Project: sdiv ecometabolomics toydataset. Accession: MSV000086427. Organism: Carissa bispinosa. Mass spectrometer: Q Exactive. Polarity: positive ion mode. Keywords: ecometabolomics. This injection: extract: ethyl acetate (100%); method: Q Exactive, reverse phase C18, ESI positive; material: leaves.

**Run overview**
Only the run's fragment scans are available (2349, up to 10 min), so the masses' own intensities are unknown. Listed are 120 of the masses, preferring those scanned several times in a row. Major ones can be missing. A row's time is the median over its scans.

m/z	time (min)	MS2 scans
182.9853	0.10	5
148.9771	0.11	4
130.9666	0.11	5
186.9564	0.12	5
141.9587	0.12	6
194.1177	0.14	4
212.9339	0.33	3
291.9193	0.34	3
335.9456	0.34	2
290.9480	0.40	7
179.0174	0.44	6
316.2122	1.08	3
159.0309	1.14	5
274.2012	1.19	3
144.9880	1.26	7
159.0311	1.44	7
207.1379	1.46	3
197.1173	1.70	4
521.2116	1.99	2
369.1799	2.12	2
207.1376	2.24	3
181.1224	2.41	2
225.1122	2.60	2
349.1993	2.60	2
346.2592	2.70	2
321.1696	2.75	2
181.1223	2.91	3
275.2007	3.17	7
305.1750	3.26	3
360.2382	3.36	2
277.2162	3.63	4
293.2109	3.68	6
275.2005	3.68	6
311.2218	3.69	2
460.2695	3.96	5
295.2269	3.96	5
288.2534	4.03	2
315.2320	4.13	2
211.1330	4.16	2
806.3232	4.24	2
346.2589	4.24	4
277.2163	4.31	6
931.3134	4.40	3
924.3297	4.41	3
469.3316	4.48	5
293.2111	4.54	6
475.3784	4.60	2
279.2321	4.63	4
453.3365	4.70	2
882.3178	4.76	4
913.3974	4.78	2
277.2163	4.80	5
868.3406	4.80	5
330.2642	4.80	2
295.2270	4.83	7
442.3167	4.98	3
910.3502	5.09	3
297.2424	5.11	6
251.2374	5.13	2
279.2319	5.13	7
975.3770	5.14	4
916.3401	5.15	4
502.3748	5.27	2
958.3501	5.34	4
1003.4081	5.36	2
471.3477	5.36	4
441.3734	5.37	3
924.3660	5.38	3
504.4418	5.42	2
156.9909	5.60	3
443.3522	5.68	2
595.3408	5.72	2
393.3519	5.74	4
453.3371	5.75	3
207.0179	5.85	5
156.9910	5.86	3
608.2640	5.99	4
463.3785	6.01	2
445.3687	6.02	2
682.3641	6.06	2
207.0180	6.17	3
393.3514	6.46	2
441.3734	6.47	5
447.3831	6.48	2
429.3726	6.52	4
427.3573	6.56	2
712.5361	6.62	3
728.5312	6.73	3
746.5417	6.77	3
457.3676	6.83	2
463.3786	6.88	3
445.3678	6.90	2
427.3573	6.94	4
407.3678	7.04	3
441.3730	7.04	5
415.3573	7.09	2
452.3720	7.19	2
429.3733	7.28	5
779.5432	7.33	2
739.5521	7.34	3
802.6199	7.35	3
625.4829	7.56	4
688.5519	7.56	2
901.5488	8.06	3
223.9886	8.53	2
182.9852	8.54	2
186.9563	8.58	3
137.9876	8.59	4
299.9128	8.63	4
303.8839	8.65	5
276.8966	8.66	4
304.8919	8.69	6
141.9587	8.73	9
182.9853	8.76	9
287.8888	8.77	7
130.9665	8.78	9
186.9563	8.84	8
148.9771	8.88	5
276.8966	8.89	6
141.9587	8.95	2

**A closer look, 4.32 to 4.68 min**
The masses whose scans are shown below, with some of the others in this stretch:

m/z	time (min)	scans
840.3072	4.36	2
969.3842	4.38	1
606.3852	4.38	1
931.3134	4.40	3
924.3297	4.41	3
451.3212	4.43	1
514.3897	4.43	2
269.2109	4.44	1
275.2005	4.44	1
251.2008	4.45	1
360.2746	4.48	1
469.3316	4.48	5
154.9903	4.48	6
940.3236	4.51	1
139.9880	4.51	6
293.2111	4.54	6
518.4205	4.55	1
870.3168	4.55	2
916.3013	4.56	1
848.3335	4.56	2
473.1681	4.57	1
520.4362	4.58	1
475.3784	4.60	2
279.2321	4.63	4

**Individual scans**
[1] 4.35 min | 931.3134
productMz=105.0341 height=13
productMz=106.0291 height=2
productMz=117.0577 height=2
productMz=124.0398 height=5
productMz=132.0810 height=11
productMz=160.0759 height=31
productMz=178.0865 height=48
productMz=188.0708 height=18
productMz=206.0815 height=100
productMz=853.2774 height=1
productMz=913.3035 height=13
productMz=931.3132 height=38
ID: Losses from the precursor: H2O to 913.3035. Fragments with one fitting formula: 132.0810 C9H10N+, 124.0398 C6H6NO2+.

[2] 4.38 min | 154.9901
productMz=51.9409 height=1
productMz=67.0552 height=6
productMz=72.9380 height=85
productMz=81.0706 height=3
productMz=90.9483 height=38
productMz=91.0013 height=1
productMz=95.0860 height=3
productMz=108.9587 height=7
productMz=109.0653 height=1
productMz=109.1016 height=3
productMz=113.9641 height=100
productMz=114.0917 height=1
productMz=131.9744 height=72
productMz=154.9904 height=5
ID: Reads as inorganic or metal-containing ion.

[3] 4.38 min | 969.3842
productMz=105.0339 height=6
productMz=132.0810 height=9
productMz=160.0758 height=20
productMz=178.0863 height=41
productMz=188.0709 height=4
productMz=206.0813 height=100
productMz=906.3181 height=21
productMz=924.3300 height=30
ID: Losses from the precursor: C2H7N to 924.3300. Fragments with one fitting formula: 132.0810 C9H10N+.

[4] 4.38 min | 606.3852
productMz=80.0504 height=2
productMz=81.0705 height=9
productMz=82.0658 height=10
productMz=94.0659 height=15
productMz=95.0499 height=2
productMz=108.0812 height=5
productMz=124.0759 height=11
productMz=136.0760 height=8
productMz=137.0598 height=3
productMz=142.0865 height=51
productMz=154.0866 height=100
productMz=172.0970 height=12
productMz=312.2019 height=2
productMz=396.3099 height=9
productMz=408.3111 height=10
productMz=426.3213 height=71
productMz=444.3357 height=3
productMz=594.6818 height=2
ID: Ranked ion formulas (unconfirmed): C30H56NO11+, score 0.66. If C30H56NO11+: assigned ions: 426.3213 C24H44NO5+, 408.3111 C24H42NO4+, 172.0970 C8H14NO3+, 154.0866 C8H12NO2+, 81.0705 C6H9+. Losses from the precursor: C6H12O6 to 426.3213.

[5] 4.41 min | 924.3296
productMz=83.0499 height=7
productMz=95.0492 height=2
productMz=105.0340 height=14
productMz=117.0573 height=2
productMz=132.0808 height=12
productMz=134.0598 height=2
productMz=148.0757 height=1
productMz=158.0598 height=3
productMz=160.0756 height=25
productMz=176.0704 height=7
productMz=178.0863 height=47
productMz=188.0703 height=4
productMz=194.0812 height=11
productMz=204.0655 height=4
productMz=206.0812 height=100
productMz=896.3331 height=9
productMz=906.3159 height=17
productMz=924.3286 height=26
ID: Fragments with one fitting formula: 132.0808 C9H10N+, 83.0499 C5H7O+.

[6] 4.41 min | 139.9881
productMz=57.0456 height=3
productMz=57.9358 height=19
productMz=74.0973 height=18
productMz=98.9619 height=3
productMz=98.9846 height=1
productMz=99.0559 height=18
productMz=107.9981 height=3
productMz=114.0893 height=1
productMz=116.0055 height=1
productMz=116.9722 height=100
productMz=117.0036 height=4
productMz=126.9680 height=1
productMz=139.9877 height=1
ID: Reads as inorganic or metal-containing ion. A better scan would help confirm this.

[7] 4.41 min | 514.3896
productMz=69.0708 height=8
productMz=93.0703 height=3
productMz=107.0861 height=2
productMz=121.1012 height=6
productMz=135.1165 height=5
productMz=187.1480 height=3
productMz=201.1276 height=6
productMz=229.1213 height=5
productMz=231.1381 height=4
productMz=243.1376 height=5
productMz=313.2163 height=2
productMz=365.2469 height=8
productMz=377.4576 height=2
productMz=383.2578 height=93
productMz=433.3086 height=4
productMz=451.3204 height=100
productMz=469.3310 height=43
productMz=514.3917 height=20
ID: Tentative composition C32H52NO4+.
Peak assignments:
69.0708 C5H9+
121.1012 C9H13+
135.1165 C10H15+
201.1276 C14H17O+
383.2578 C25H35O3+
451.3204 C30H43O3+
469.3310 C30H45O4+ (C2H7N lost)
514.3917 C32H52NO4+ (precursor)

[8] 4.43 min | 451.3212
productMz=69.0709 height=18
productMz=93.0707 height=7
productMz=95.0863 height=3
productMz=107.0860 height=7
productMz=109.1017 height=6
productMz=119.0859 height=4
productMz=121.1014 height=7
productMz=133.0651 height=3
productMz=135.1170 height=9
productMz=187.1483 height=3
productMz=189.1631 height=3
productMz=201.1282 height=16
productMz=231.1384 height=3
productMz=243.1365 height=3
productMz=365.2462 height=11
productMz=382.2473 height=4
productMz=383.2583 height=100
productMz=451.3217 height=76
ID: Tentative composition C30H43O3+.
Peak assignments:
69.0709 C5H9+
93.0707 C7H9+
107.0860 C8H11+
109.1017 C8H13+
121.1014 C9H13+
135.1170 C10H15+
201.1282 C14H17O+
383.2583 C25H35O3+ (C5H8 lost)
451.3217 C30H43O3+ (precursor)

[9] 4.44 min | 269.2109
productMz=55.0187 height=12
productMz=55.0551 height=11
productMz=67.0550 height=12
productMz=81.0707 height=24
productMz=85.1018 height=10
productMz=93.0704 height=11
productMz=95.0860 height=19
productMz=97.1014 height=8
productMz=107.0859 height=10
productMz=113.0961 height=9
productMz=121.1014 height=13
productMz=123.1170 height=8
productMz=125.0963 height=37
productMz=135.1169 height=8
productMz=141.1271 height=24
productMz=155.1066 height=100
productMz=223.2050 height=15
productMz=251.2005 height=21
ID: A weak lead: FA 16:2;O, C16H28O3, [M+H]+.
Peak assignments:
55.0187 C3H3O+
55.0551 C4H7+
67.0550 C5H7+
81.0707 C6H9+
85.1018 C6H13+
93.0704 C7H9+
95.0860 C7H11+
97.1014 C7H13+
107.0859 C8H11+
113.0961 C7H13O+
121.1014 C9H13+
123.1170 C9H15+
125.0963 C8H13O+
135.1169 C10H15+
141.1271 C9H17O+
155.1066 C9H15O2+
251.2005 C16H27O2+ (H2O lost)

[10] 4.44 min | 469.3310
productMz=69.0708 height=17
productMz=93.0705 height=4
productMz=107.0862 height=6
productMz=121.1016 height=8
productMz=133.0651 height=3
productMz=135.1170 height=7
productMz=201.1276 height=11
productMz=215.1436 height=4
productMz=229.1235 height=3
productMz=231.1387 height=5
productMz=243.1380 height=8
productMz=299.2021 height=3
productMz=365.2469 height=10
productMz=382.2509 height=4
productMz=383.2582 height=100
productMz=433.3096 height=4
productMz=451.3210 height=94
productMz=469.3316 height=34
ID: Ion formula C30H45O4+; adduct and structure open.
Peak assignments:
69.0708 C5H9+
107.0862 C8H11+
121.1016 C9H13+
135.1170 C10H15+
201.1276 C14H17O+
231.1387 C15H19O2+
243.1380 C16H19O2+
383.2582 C25H35O3+ (C5H10O lost)
451.3210 C30H43O3+ (H2O lost)
469.3316 C30H45O4+ (precursor)

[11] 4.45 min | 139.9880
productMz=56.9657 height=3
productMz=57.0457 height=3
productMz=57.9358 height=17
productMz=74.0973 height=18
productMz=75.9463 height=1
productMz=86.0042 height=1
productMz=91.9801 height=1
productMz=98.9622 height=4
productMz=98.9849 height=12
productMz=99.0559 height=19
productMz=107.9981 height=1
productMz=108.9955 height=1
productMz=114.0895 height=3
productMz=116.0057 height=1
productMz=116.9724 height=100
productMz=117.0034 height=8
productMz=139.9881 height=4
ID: Reads as inorganic or metal-containing ion. A better scan would help confirm this.

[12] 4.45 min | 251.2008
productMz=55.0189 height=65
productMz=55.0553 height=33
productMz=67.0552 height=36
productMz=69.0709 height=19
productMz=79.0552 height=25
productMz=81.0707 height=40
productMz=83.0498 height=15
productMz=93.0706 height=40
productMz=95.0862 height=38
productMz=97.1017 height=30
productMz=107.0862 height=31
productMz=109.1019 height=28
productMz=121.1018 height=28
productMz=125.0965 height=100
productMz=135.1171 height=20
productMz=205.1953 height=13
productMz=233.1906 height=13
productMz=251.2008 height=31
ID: Comes out with scan 9, and together they fit one molecule, C16H28O3, as [M+H]+ there and [M+H-H2O]+ here. That would make the ion C16H27O2+.
Peak assignments:
55.0189 C3H3O+
55.0553 C4H7+
67.0552 C5H7+
69.0709 C5H9+
79.0552 C6H7+
81.0707 C6H9+
83.0498 C5H7O+
93.0706 C7H9+
95.0862 C7H11+
97.1017 C7H13+
107.0862 C8H11+
109.1019 C8H13+
121.1018 C9H13+
125.0965 C8H13O+
135.1171 C10H15+
205.1953 C15H25+ (CH2O2 lost)
233.1906 C16H25O+ (H2O lost)
251.2008 C16H27O2+ (precursor)

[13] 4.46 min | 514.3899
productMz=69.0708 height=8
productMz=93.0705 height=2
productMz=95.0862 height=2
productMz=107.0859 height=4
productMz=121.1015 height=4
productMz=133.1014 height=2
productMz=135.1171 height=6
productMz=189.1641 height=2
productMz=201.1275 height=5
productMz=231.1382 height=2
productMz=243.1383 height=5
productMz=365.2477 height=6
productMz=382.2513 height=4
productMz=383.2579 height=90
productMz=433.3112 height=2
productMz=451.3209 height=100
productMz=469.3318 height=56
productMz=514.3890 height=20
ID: Tentative composition C32H52NO4+.
Peak assignments:
69.0708 C5H9+
107.0859 C8H11+
121.1015 C9H13+
135.1171 C10H15+
201.1275 C14H17O+
243.1383 C16H19O2+
383.2579 C25H35O3+
451.3209 C30H43O3+
469.3318 C30H45O4+ (C2H7N lost)
514.3890 C32H52NO4+ (precursor)

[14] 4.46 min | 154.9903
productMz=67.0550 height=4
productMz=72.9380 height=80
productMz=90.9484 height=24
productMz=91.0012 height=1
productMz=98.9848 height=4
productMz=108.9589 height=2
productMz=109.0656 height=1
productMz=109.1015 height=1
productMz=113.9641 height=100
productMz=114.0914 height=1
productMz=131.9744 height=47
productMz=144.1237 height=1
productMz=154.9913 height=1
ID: Reads as inorganic or metal-containing ion.

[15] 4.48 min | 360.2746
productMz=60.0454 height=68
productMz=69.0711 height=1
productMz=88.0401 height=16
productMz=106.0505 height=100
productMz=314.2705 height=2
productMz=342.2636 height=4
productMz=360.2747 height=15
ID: C19H38NO5+; most likely C19H37NO5 as [M+H]+. No structure assigned.
Candidates for C19H37NO5 [M+H]+, with the chance of each:
O=C(CCCCCCCCCCCCCCCO)NC(CO)C(=O)O (in silico) (0.10)
3-hydroxyhexadecanoyl serine, CCCCCCCCCCCCCC(O)CC(=O)NC(CO)C(=O)O (in silico) (0.04)
none of these (0.86)
Peak assignments:
60.0454 C2H6NO+
88.0401 C3H6NO2+
106.0505 C3H8NO3+
342.2636 C19H36NO4+ (H2O lost)
360.2747 C19H38NO5+ (precursor)

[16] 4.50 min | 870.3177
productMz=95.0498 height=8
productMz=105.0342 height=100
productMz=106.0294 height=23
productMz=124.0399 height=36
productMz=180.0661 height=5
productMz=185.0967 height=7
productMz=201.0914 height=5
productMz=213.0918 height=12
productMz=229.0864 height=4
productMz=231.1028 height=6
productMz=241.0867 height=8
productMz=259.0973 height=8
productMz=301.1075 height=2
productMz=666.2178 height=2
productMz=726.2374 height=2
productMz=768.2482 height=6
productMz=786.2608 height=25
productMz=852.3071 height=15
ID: C43H52NO18+; most likely C43H51NO18 as [M+H]+. No structure assigned.
Peak assignments:
95.0498 C6H7O+
105.0342 C7H5O+
106.0294 C6H4NO+
124.0399 C6H6NO2+
180.0661 C9H10NO3+
185.0967 C13H13O+
201.0914 C13H13O2+
213.0918 C14H13O2+
229.0864 C14H13O3+
231.1028 C14H15O3+
241.0867 C15H13O3+
259.0973 C15H15O4+
786.2608 C38H44NO17+ (C5H8O lost)
852.3071 C43H50NO17+ (H2O lost)

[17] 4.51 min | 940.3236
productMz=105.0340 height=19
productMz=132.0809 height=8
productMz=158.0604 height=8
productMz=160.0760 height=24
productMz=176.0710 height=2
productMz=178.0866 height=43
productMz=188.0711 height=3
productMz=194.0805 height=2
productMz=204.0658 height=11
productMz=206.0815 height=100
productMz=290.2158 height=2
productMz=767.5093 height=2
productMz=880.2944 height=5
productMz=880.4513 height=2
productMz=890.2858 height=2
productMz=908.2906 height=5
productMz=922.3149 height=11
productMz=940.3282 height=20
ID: Losses from the precursor: H2O to 922.3149. Fragments with one fitting formula: 132.0809 C9H10N+.

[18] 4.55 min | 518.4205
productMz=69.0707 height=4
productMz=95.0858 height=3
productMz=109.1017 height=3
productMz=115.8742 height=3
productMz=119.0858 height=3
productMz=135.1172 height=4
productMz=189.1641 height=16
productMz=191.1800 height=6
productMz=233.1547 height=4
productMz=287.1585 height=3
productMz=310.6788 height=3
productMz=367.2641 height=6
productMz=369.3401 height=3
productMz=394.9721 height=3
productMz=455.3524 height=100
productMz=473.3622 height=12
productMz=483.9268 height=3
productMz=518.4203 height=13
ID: Tentative composition C32H56NO4+.
Peak assignments:
69.0707 C5H9+
189.1641 C14H21+
191.1800 C14H23+
455.3524 C30H47O3+
473.3622 C30H49O4+ (C2H7N lost)
518.4203 C32H56NO4+ (precursor)

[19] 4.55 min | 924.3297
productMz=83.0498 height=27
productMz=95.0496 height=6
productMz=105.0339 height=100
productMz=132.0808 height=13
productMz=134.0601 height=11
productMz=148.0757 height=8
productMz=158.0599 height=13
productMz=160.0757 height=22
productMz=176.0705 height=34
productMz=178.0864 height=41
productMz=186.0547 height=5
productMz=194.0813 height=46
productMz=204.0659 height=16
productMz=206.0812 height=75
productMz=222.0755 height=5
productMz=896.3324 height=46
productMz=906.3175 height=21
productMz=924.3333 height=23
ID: Fragments with one fitting formula: 132.0808 C9H10N+, 95.0496 C6H7O+, 83.0498 C5H7O+.

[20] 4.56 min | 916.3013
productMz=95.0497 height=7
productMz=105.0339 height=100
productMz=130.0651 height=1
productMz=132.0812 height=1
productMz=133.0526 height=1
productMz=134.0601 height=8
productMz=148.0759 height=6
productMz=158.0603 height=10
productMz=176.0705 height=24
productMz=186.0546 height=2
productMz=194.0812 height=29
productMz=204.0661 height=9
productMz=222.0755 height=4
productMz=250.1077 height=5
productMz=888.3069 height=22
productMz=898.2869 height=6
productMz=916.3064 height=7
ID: Losses from the precursor: CO to 888.3069. Fragments with one fitting formula: 95.0497 C6H7O+.

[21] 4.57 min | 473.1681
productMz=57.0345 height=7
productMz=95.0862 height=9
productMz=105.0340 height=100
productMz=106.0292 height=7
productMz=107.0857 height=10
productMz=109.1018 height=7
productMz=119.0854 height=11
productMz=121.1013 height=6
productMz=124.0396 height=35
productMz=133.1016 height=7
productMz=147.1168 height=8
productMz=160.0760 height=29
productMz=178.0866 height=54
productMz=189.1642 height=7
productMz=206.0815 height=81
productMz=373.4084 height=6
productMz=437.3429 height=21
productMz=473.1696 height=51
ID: Fragments with one fitting formula: 147.1168 C11H15+, 133.1016 C10H13+, 124.0396 C6H6NO2+, 121.1013 C9H13+, 119.0854 C9H11+, 109.1018 C8H13+, 107.0857 C8H11+, 95.0862 C7H11+.

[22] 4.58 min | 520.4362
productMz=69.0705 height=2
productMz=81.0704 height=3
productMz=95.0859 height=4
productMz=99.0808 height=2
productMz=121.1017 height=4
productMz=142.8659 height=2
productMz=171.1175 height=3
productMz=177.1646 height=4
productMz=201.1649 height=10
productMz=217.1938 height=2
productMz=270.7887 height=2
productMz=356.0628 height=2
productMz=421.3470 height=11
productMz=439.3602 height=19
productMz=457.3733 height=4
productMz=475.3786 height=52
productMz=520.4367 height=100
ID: Tentative composition C32H58NO4+.
Peak assignments:
81.0704 C6H9+
95.0859 C7H11+
121.1017 C9H13+
171.1175 C13H15+
177.1646 C13H21+
201.1649 C15H21+
421.3470 C30H45O+
439.3602 C30H47O2+
475.3786 C30H51O4+ (C2H7N lost)
520.4367 C32H58NO4+ (precursor)

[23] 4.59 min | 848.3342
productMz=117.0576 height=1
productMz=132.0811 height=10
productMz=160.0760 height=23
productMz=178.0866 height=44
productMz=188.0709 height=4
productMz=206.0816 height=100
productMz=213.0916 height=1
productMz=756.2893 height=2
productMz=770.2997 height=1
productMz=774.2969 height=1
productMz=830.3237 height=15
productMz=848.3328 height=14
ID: Losses from the precursor: H2O to 830.3237. Fragments with one fitting formula: 132.0811 C9H10N+.

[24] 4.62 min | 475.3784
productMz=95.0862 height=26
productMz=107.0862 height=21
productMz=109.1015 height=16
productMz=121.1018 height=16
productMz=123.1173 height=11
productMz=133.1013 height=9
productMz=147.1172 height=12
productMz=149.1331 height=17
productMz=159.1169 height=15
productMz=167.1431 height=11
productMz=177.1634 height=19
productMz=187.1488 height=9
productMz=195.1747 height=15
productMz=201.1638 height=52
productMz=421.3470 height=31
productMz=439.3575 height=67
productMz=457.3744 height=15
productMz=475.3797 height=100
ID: Level 3: related to the [M+H-H2O]+ ion of cholic acid, CC(CCC(=O)O)C1CCC2C3C(O)CC4CC(O)CCC4(C)C3CC(O)C12C, with +C6H12 (+84.0939 Da). Ion formula C30H51O4+. The scaffold is a hypothesis.
Peak assignments:
95.0862 C7H11+
107.0862 C8H11+
109.1015 C8H13+
121.1018 C9H13+
133.1013 C10H13+
147.1172 C11H15+
149.1331 C11H17+
159.1169 C12H15+
187.1488 C14H19+
201.1638 C15H21+
421.3470 C30H45O+ (3 H2O lost)
439.3575 C30H47O2+ (2 H2O lost)
475.3797 C30H51O4+ (precursor)

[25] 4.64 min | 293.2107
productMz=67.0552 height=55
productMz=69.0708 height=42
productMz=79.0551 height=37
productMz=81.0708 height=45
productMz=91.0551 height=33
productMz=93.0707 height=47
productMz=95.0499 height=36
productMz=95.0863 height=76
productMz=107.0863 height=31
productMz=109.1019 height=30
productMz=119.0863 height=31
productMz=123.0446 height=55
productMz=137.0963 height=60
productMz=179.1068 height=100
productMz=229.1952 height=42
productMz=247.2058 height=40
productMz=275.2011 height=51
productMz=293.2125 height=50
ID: Ion formula C18H29O3+; adduct and structure open.
Peak assignments:
67.0552 C5H7+
69.0708 C5H9+
79.0551 C6H7+
81.0708 C6H9+
91.0551 C7H7+
93.0707 C7H9+
95.0499 C6H7O+
95.0863 C7H11+
107.0863 C8H11+
109.1019 C8H13+
119.0863 C9H11+
123.0446 C7H7O2+
137.0963 C9H13O+
179.1068 C11H15O2+
229.1952 C17H25+ (CH2O2 + H2O lost)
247.2058 C17H27O+ (CH2O2 lost)
275.2011 C18H27O2+ (H2O lost)
293.2125 C18H29O3+ (precursor)

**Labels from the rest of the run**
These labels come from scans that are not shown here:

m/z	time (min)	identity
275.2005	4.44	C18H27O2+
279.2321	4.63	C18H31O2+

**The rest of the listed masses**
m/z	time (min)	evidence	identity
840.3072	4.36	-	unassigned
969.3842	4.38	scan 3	unassigned
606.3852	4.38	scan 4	unassigned
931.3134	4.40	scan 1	unassigned
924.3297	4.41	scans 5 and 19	unassigned
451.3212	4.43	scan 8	tentatively C30H43O3+
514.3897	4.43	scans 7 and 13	tentatively C32H52NO4+
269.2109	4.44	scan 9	tentatively FA 16:2;O, C16H28O3 [M+H]+
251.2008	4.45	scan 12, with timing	probably [M+H-H2O]+ of the molecule that gives 269.2109 (tentatively FA 16:2;O)
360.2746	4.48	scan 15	probably C19H37NO5 [M+H]+
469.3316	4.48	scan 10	C30H45O4+
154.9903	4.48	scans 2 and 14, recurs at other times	probably an inorganic or metal-containing ion (perhaps background, or a peak's tail)
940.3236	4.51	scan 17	unassigned
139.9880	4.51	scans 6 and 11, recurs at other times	probably an inorganic or metal-containing ion (perhaps background, or a peak's tail)
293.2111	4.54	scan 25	C18H29O3+
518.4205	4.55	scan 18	tentatively C32H56NO4+
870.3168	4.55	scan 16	probably C43H51NO18 [M+H]+
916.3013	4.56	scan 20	unassigned
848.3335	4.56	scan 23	unassigned
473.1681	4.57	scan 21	unassigned
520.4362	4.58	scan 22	tentatively C32H58NO4+
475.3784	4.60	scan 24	C30H51O4+

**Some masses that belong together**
- At 4.44 min, 2 masses probably come from one molecule, tentatively FA 16:2;O (C16H28O3): 269.2109 [M+H]+ and 251.2008 [M+H-H2O]+.